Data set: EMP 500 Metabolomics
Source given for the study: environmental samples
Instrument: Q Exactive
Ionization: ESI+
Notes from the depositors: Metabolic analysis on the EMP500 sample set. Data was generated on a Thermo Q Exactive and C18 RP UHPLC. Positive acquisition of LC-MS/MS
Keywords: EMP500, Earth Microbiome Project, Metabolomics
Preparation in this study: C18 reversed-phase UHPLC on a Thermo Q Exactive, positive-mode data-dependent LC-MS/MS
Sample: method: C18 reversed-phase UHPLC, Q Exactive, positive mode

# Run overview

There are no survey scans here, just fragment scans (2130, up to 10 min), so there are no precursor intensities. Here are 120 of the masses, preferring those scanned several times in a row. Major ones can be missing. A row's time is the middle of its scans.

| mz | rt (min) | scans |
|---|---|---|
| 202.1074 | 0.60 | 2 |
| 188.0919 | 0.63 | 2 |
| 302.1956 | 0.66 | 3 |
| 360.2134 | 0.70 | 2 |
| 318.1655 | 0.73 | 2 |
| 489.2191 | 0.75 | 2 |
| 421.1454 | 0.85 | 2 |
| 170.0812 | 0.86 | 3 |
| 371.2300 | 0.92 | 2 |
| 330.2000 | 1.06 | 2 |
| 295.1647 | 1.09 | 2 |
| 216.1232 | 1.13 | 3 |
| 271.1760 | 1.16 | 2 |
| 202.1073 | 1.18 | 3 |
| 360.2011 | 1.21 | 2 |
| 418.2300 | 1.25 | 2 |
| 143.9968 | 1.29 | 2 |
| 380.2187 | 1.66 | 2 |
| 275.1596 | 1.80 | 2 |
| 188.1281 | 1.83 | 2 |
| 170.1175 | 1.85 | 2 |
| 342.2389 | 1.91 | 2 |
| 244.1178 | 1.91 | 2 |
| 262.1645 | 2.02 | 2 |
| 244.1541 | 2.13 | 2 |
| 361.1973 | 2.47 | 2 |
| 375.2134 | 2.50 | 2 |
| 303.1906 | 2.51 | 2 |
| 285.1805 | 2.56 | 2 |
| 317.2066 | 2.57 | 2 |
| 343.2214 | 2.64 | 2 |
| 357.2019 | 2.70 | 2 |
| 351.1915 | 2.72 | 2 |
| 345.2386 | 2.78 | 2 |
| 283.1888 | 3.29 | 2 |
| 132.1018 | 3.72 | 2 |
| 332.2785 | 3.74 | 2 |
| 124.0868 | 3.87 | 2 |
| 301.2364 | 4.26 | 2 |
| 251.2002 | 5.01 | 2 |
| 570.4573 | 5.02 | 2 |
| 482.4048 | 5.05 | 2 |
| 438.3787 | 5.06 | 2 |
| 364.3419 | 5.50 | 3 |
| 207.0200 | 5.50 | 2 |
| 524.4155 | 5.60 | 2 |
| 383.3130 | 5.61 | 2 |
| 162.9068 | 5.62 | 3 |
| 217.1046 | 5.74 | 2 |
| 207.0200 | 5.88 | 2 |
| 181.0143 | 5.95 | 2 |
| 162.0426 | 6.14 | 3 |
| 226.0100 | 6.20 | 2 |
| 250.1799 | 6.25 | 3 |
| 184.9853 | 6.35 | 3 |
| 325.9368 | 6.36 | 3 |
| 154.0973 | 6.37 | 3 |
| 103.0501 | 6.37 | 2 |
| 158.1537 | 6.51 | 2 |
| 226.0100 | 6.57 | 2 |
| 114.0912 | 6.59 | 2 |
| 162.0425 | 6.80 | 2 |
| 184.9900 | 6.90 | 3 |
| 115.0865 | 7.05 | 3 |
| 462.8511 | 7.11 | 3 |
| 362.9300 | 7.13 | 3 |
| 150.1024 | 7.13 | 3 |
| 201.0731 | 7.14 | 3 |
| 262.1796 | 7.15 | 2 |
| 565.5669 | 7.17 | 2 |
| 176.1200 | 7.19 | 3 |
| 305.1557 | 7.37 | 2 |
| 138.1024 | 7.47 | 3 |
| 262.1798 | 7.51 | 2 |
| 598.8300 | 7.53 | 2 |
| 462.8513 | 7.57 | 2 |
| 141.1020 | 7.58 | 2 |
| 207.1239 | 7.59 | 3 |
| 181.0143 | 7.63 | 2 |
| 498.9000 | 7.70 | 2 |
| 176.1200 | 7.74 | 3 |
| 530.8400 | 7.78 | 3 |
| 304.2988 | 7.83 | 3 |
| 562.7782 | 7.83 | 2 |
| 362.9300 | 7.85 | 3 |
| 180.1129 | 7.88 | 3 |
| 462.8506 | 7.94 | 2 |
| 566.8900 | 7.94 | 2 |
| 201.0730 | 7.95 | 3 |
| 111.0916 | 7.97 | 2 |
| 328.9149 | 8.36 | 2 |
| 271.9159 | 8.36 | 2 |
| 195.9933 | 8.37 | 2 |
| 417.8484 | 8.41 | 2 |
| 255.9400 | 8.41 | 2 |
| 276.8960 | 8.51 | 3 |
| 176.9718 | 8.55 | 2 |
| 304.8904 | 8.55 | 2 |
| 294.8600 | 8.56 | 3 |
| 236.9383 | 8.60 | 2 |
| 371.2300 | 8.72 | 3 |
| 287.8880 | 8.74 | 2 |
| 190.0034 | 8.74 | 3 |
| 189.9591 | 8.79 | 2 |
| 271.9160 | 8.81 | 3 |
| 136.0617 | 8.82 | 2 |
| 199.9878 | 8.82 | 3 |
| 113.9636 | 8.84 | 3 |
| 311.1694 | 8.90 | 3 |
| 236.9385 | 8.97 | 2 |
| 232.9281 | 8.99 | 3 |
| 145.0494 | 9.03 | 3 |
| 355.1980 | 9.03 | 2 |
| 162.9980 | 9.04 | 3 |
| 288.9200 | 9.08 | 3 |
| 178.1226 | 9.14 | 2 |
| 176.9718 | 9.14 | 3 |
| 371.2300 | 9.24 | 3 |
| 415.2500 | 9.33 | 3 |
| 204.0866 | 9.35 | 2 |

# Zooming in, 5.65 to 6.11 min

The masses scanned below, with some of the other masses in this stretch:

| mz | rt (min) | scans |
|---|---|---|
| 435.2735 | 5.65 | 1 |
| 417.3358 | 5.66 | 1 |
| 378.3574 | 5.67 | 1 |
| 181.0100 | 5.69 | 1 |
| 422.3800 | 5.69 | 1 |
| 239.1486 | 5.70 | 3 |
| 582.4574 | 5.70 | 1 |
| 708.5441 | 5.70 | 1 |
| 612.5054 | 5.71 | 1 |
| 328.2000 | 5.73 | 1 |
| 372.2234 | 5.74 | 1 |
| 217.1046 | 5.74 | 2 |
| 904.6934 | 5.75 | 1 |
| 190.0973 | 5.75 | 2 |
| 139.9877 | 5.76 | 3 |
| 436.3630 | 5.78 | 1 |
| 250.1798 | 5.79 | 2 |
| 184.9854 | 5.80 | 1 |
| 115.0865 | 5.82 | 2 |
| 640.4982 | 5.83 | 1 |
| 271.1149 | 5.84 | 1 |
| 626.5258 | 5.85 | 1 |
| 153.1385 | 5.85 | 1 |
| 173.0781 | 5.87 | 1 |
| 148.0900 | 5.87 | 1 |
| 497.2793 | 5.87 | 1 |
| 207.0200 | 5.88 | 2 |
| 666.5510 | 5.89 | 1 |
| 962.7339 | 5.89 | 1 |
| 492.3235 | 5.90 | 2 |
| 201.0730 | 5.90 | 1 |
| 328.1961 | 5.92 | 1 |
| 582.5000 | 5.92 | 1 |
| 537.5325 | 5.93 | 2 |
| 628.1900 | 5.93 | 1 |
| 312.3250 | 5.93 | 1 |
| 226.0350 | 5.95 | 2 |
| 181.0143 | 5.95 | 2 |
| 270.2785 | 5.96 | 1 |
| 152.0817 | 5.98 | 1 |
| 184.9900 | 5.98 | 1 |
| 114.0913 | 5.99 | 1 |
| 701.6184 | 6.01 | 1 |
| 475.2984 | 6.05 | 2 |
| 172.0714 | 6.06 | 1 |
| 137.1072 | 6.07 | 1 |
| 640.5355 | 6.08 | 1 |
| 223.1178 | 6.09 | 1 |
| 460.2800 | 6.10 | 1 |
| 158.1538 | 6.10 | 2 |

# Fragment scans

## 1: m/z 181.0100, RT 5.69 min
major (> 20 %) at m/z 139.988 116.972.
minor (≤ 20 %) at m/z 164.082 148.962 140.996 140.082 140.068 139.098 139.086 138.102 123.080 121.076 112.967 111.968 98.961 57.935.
Likely inorganic or metal-containing ion. This scan alone may not settle the call.

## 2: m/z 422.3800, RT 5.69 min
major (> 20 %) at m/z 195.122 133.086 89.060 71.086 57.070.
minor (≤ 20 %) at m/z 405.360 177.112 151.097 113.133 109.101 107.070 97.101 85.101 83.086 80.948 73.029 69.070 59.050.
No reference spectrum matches. No formula scored well. Small ions: 107.070 C4H11O3+, 89.060 C4H9O2+, 85.101 C6H13+, 73.029 C3H5O2+, 71.086 C5H11+, 57.070 C4H9+. Commonly read as 89.060 (polyethylene glycol unit), though other structures fit.

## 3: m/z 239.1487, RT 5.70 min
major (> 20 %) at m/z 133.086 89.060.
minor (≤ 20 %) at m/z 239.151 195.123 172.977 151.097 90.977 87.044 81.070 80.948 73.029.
Likely pentaethylene glycol, OCCOCCOCCOCCOCCO (C10H22O6, [M+H]+).
Chance of each structure for C10H22O6 [M+H]+:
  0.86 pentaethylene glycol, OCCOCCOCCOCCOCCO
  0.14 something else
Peaks:
  73.029 C3H5O2+
  89.060 C4H9O2+ (piece *CCOCCO)
  133.086 C6H13O3+ (piece *CCOCCOCCO)
  195.123 C8H19O5+ loss of C2H4O
  239.151 precursor

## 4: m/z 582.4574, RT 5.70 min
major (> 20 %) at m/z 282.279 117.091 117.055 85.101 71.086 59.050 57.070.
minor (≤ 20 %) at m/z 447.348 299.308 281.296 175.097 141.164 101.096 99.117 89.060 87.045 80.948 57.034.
Ion formula probably C30H64NO9+.
Peaks:
  57.034 C3H5O+
  57.070 C4H9+
  59.050 C3H7O+
  71.086 C5H11+
  85.101 C6H13+
  87.045 C4H7O2+
  89.060 C4H9O2+
  99.117 C7H15+
  101.096 C6H13O+
  117.055 C5H9O3+
  117.091 C6H13O2+
  141.164 C10H21+
  175.097 C8H15O4+
  282.279 C18H36NO+

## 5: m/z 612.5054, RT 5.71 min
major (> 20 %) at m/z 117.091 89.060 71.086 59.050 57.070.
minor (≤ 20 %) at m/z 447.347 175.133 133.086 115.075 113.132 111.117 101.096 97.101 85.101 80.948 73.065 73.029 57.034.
Tentatively CCCCCCCCCCCCOCC(C)OCC(C)OCC(C)OCC(C)OCCOCCOCCOCCO or a related isomer (C32H66O9, [M+NH4]+).
Peaks:
  57.034 C3H5O+
  57.070 C4H9+
  59.050 C3H7O+
  71.086 C5H11+
  73.029 C3H5O2+
  73.065 C4H9O+
  85.101 C6H13+
  97.101 C7H13+
  101.096 C6H13O+
  113.132 C8H17+
  117.091 C6H13O2+

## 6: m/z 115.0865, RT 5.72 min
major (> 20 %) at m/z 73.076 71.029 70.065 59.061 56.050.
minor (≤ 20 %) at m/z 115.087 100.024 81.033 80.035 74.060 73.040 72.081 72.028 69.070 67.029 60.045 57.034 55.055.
C5H11N2O+; most likely C5H10N2O as [M+H]+. No structure assigned.
Chance of each structure for C5H10N2O [M+H]+:
  0.06 N-(1-aminopropylidene)acetamide, CCC(N)=NC(C)=O
  0.05 N-ethanimidoyl-N-methylacetamide, CC(=N)N(C)C(C)=O
  0.89 something else
Peaks:
  56.050 C3H6N+ loss of C2H5NO
  59.061 C2H7N2+ loss of C3H4O
  60.045 C2H6NO+ loss of C3H5N
  67.029 C3H3N2+
  70.065 C4H8N+ loss of CH3NO
  72.081 C4H10N+ loss of HNCO
  73.040 C2H5N2O+ loss of C3H6
  73.076 C3H9N2+ loss of C2H2O
  74.060 C3H8NO+ loss of C2H3N
  115.087 precursor

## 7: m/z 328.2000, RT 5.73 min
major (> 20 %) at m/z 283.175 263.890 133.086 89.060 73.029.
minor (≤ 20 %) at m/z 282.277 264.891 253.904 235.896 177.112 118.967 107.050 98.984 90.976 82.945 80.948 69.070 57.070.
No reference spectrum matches. No formula scored well. Small ions: 89.060 C4H9O2+, 73.029 C3H5O2+. Commonly read as 89.060 (polyethylene glycol unit), though other structures fit.

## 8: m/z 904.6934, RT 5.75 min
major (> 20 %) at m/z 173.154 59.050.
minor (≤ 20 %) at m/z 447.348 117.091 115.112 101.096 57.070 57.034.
Ion formula probably C46H98NO15+.
Peaks:
  57.070 C4H9+
  59.050 C3H7O+
  115.112 C7H15O+
  117.091 C6H13O2+
  173.154 C10H21O2+

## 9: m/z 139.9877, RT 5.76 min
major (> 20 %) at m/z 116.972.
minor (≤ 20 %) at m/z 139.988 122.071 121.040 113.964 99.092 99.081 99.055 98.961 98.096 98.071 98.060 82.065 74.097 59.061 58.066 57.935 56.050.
Reads as nickel adduct ion (NiC4H6N2+).

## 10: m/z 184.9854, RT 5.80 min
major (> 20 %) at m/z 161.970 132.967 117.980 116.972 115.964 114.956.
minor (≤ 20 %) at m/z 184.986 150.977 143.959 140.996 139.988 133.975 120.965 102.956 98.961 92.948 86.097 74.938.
Likely inorganic or metal-containing ion.

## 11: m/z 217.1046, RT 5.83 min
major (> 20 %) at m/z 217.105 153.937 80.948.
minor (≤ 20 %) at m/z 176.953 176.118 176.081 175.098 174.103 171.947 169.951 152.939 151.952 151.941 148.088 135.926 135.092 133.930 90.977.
Likely inorganic or metal-containing ion.

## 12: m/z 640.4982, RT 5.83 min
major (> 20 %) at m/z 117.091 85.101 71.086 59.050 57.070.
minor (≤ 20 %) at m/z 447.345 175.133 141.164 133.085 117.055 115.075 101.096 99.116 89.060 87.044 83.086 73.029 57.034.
Ion formula probably C33H70NO10+.
Peaks:
  57.034 C3H5O+
  57.070 C4H9+
  59.050 C3H7O+
  71.086 C5H11+
  73.029 C3H5O2+
  83.086 C6H11+
  85.101 C6H13+
  87.044 C4H7O2+
  89.060 C4H9O2+
  99.116 C7H15+
  101.096 C6H13O+
  115.075 C6H11O2+
  117.055 C5H9O3+
  117.091 C6H13O2+
  133.085 C6H13O3+
  141.164 C10H21+
  175.133 C9H19O3+

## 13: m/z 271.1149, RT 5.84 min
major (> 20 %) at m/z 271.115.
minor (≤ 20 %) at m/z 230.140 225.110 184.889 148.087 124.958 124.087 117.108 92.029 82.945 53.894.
Likely inorganic or metal-containing ion. This scan alone may not settle the call.

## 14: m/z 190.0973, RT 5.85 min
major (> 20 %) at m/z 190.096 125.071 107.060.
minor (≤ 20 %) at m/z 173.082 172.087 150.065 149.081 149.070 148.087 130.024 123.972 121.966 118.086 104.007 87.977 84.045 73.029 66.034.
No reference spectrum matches. No formula scored well. Neutral losses: H2O to 172.087, C2H2O to 148.087. Small ions: 172.087 C10H10N3+, 148.087 C8H10N3+, 107.060 C6H7N2+, 84.045 C4H6NO+, 66.034 C4H4N+. Commonly read as 84.045 (glutamate or glutamine fragment), though other structures fit.

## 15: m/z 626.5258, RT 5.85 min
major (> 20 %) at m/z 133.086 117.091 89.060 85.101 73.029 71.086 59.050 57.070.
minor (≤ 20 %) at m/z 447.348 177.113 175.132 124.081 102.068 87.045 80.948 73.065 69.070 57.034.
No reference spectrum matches. No formula scored well. Small ions: 117.091 C6H13O2+, 89.060 C4H9O2+, 87.045 C4H7O2+, 85.101 C6H13+, 73.065 C4H9O+, 73.029 C3H5O2+, 71.086 C5H11+, 69.070 C5H9+, 59.050 C3H7O+, 57.070 C4H9+, 57.034 C3H5O+. Commonly read as 89.060 (polyethylene glycol unit), though other structures fit.

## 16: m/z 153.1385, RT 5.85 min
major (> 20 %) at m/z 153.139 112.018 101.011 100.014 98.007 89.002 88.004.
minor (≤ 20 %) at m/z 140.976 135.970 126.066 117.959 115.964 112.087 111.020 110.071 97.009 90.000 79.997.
Ion formula probably C9H17N2+. This scan alone may not settle the call. Some main peaks are unassigned, so the spectrum may be mixed.

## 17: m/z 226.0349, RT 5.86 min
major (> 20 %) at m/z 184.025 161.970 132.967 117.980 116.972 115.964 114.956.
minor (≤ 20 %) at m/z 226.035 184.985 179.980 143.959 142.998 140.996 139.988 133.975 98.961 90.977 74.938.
Likely inorganic or metal-containing ion. This scan alone may not settle the call.

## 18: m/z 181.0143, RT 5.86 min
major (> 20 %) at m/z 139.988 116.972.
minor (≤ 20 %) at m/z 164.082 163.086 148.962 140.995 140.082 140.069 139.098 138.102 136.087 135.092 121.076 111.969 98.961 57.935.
Reads as nickel adduct ion (NiC6H9N3+).

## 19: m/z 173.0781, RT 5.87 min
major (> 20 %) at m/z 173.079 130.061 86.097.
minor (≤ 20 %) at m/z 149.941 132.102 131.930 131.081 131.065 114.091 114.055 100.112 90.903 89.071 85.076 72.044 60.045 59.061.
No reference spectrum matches. No formula scored well. Small ions: 131.081 C5H11N2O2+.

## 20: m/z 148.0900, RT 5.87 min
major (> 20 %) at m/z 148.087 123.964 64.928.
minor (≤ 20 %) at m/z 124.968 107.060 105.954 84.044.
Likely inorganic or metal-containing ion.

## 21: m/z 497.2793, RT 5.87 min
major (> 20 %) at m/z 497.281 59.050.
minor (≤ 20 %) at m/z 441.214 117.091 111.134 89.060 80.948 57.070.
C28H43NaO4P+; most likely C28H43O4P as [M+Na]+. No structure assigned. Another ion of the same compound would help confirm this.
Peaks:
  57.070 C4H9+
  59.050 C3H7O+
  441.214 C24H35NaO4P+ loss of C4H8
  497.281 precursor

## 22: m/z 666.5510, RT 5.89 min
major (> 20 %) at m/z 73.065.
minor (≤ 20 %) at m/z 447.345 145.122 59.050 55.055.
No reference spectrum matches. Ranked ion formulas (unconfirmed): C36H76NO9+, score 0.88. Top candidate: [M+NH4]+ of C36H72O9. Assuming C36H76NO9+: assigned product ions: 145.122 C8H17O2+, 73.065 C4H9O+, 59.050 C3H7O+, 55.055 C4H7+.

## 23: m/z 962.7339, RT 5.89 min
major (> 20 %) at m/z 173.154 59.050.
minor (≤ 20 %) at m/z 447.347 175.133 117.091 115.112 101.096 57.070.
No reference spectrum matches. No formula scored well. Small ions: 59.050 C3H7O+, 57.070 C4H9+.

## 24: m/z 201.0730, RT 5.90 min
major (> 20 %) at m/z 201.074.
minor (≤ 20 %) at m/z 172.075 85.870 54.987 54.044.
Composition C7H14NaO5+; not identified further. Another ion of the same compound would help confirm this.

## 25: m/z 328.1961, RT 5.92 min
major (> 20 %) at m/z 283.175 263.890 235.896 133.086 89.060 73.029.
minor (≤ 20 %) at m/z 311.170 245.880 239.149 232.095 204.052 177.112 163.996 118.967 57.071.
Likely O=COCCOCCOCCOCCOCCOCCO (C13H26O8, [M+NH4]+).
Chance of each structure for C13H26O8 [M+NH4]+:
  0.73 O=COCCOCCOCCOCCOCCOCCO
  0.27 something else
Peaks:
  57.071 C4H9+
  73.029 C3H5O2+
  89.060 C4H9O2+ (piece *CCOCCO)
  133.086 C6H13O3+ (piece *CCOCCOCCO)
  177.112 C8H17O4+ (piece *CCOCCOCCOCCO)
  283.175 C12H27O7+ loss of CH3NO
  311.170 C13H27O8+ loss of NH3

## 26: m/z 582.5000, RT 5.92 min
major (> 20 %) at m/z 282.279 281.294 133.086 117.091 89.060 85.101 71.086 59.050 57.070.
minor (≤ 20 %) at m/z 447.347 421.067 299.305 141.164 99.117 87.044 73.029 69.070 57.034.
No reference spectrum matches. No formula scored well. Small ions: 141.164 C10H21+, 99.117 C7H15+, 89.060 C4H9O2+, 87.044 C4H7O2+, 85.101 C6H13+, 73.029 C3H5O2+, 71.086 C5H11+, 69.070 C5H9+, 59.050 C3H7O+, 57.070 C4H9+, 57.034 C3H5O+. Commonly read as 89.060 (polyethylene glycol unit), though other structures fit.

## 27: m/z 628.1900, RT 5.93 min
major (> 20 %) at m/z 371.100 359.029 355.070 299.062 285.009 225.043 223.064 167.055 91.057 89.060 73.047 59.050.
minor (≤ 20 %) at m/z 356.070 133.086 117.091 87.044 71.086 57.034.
Likely siloxane background ion.

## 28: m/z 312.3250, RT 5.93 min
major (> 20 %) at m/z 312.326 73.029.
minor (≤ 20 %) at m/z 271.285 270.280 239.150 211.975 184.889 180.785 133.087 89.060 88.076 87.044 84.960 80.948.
Composition C20H42NO+; not identified further. This scan alone may not settle the call.

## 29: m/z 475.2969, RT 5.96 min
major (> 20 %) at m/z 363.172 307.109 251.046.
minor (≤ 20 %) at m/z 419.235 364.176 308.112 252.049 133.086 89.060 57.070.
C28H44O4P+; most likely C28H43O4P as [M+H]+. No structure assigned.
Chance of each structure for C28H43O4P [M+H]+:
  0.49 bis(2,4-ditert-butylphenyl) hydrogen phosphate, CC(C)(C)c1ccc(OP(=O)(O)Oc2ccc(C(C)(C)C)cc2C(C)(C)C)c(C(C)(C)C)c1
  0.04 bis(3,5-ditert-butylphenyl) hydrogen phosphate, CC(C)(C)c1cc(OP(=O)(O)Oc2cc(C(C)(C)C)cc(C(C)(C)C)c2)cc(C(C)(C)C)c1
  0.04 CC(C)(C)CC(C)(C)c1ccc(OP(=O)(O)Oc2ccc(C(C)(C)CC(C)(C)C)cc2)cc1
  0.03 bis(2,6-ditert-butylphenyl) hydrogen phosphate, CC(C)(C)c1cccc(C(C)(C)C)c1OP(=O)(O)Oc1c(C(C)(C)C)cccc1C(C)(C)C
  0.40 something else
Peaks:
  57.070 C4H9+
  251.046 C12H12O4P+
  307.109 C16H20O4P+ loss of C12H24
  363.172 C20H28O4P+ loss of C8H16
  419.235 C24H36O4P+ loss of C4H8

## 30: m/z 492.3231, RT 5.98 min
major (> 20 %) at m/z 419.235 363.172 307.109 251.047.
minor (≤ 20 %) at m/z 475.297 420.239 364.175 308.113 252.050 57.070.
Comes out with scan 21, and the two masses fit one molecule, C28H43O4P, as [M+Na]+ there and [M+NH4]+ here. Tentatively bis(2,4-ditert-butylphenyl) hydrogen phosphate, CC(C)(C)c1ccc(OP(=O)(O)Oc2ccc(C(C)(C)C)cc2C(C)(C)C)c(C(C)(C)C)c1 (C28H43O4P, [M+NH4]+).
Chance of each structure for C28H43O4P [M+NH4]+:
  0.64 bis(2,4-ditert-butylphenyl) hydrogen phosphate, CC(C)(C)c1ccc(OP(=O)(O)Oc2ccc(C(C)(C)C)cc2C(C)(C)C)c(C(C)(C)C)c1
  0.04 bis(2,6-ditert-butylphenyl) hydrogen phosphate, CC(C)(C)c1cccc(C(C)(C)C)c1OP(=O)(O)Oc1c(C(C)(C)C)cccc1C(C)(C)C
  0.03 bis(3,5-ditert-butylphenyl) hydrogen phosphate, CC(C)(C)c1cc(OP(=O)(O)Oc2cc(C(C)(C)C)cc(C(C)(C)C)c2)cc(C(C)(C)C)c1
  0.29 something else
Peaks:
  57.070 C4H9+
  251.047 C12H12O4P+
  307.109 C16H20O4P+ loss of C12H27N
  363.172 C20H28O4P+ loss of C8H19N
  419.235 C24H36O4P+ loss of C4H11N
  475.297 C28H44O4P+ loss of NH3

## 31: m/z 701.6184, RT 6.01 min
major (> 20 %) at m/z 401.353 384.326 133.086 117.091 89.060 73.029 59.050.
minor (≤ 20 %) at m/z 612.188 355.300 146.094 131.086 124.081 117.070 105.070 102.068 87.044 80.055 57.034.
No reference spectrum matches. No formula scored well. Small ions: 133.086 C6H13O3+, 131.086 C10H11+, 117.091 C6H13O2+, 117.070 C9H9+, 105.070 C8H9+, 89.060 C4H9O2+, 87.044 C4H7O2+, 73.029 C3H5O2+, 59.050 C3H7O+, 57.034 C3H5O+. Commonly read as 133.086 (polyethylene glycol unit), 89.060 (polyethylene glycol unit), though other structures fit.

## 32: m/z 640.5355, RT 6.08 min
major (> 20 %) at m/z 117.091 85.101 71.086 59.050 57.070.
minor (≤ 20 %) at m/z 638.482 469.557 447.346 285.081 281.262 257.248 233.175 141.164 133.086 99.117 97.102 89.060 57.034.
Tentatively CCCCCCCCCCCCOCC(C)OCC(C)OCC(C)OCC(C)OCC(C)OCC(C)OCCOCCO or a related isomer (C34H70O9, [M+NH4]+).
Chance of each structure for C34H70O9 [M+NH4]+:
  0.14 CCCCCCCCCCCCOCC(C)OCC(C)OCC(C)OCC(C)OCC(C)OCC(C)OCCOCCO
  0.05 CCCCCCCCCCOCC(C)OCC(C)OCC(C)OCC(C)OCC(C)OCC(C)OCC(C)OCC(C)O (in silico)
  0.04 CCCCCCCCCCCCCOCC(C)OCC(C)OCC(C)OCC(C)OCC(C)OCCOCCOCCO
  0.77 something else
Peaks:
  57.034 C3H5O+
  57.070 C4H9+
  59.050 C3H7O+
  71.086 C5H11+
  85.101 C6H13+
  97.102 C7H13+
  99.117 C7H15+
  117.091 C6H13O2+
  141.164 C10H21+
  233.175 C12H25O4+
  257.248 C16H33O2+

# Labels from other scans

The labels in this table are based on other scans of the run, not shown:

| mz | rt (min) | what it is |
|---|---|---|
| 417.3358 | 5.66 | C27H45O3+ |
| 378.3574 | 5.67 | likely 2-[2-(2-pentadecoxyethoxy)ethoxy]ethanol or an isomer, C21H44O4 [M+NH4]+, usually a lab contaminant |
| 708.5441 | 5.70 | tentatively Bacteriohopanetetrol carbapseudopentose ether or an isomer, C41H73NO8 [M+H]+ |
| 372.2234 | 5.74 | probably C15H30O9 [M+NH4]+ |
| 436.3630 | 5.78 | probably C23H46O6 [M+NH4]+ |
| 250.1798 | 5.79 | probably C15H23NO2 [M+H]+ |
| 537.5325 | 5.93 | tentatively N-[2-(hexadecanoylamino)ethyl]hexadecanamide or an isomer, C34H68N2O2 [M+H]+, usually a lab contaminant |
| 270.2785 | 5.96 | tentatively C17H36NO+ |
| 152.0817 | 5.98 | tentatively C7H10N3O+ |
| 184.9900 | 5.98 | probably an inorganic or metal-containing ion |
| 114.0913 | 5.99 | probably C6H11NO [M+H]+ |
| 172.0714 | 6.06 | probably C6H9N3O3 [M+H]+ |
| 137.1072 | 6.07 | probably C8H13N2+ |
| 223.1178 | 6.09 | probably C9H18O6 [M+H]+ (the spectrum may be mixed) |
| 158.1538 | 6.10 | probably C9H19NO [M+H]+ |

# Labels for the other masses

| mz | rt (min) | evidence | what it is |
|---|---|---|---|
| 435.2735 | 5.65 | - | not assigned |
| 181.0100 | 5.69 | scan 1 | probably an inorganic or metal-containing ion |
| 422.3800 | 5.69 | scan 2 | not assigned |
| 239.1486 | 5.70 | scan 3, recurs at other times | likely pentaethylene glycol, C10H22O6 [M+H]+, usually a lab contaminant (perhaps background, or a peak's tail) |
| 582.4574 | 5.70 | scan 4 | tentatively C30H64NO9+ |
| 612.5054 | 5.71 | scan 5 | tentatively CCCCCCCCCCCCOCC(C)OCC(C)OCC(C)OCC(C)OCCOCCOCCOCCO or an isomer, C32H66O9 [M+NH4]+, usually a lab contaminant |
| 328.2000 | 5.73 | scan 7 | not assigned |
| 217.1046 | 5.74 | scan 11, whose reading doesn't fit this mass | not assigned |
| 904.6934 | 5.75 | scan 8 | tentatively C46H98NO15+ |
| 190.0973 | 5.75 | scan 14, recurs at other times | not assigned (perhaps background, or a peak's tail) |
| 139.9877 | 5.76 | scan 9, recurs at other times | probably a nickel adduct ion (perhaps background, or a peak's tail) |
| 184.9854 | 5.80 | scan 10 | probably an inorganic or metal-containing ion |
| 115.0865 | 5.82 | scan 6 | probably C5H10N2O [M+H]+ |
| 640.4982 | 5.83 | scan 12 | tentatively C33H70NO10+ |
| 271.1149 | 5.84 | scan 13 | probably an inorganic or metal-containing ion |
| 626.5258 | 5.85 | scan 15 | not assigned |
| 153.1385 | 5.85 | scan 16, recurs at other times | tentatively C9H17N2+ (the spectrum may be mixed) (perhaps background, or a peak's tail) |
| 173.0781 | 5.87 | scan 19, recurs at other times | not assigned (perhaps background, or a peak's tail) |
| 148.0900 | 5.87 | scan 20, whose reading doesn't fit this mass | not assigned |
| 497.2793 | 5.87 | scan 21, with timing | probably [M+Na]+ of the molecule that gives 492.3235 (C28H43O4P), usually a lab contaminant |
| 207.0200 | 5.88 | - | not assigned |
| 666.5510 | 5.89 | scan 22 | not assigned |
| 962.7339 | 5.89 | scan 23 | not assigned |
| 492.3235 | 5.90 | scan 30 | tentatively bis(2,4-ditert-butylphenyl) hydrogen phosphate, C28H43O4P [M+NH4]+, usually a lab contaminant |
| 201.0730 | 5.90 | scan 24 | probably C7H14NaO5+ |
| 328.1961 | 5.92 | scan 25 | likely O=COCCOCCOCCOCCOCCOCCO, C13H26O8 [M+NH4]+, usually a lab contaminant |
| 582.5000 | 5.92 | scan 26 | not assigned |
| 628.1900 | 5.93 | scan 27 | probably a siloxane background ion |
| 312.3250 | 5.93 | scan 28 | probably C20H42NO+ |
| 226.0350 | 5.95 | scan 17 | probably an inorganic or metal-containing ion |
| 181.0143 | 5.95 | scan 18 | probably a nickel adduct ion |
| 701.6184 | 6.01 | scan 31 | not assigned |
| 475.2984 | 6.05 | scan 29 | probably C28H43O4P [M+H]+ |
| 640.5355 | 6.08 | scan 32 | tentatively CCCCCCCCCCCCOCC(C)OCC(C)OCC(C)OCC(C)OCC(C)OCC(C)OCCOCCO or an isomer, C34H70O9 [M+NH4]+, usually a lab contaminant |
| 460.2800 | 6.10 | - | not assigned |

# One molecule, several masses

- At 5.90 min, 2 masses probably come from one molecule, tentatively bis(2,4-ditert-butylphenyl) hydrogen phosphate (C28H43O4P), usually a lab contaminant: 492.3235 [M+NH4]+ and 497.2793 [M+Na]+.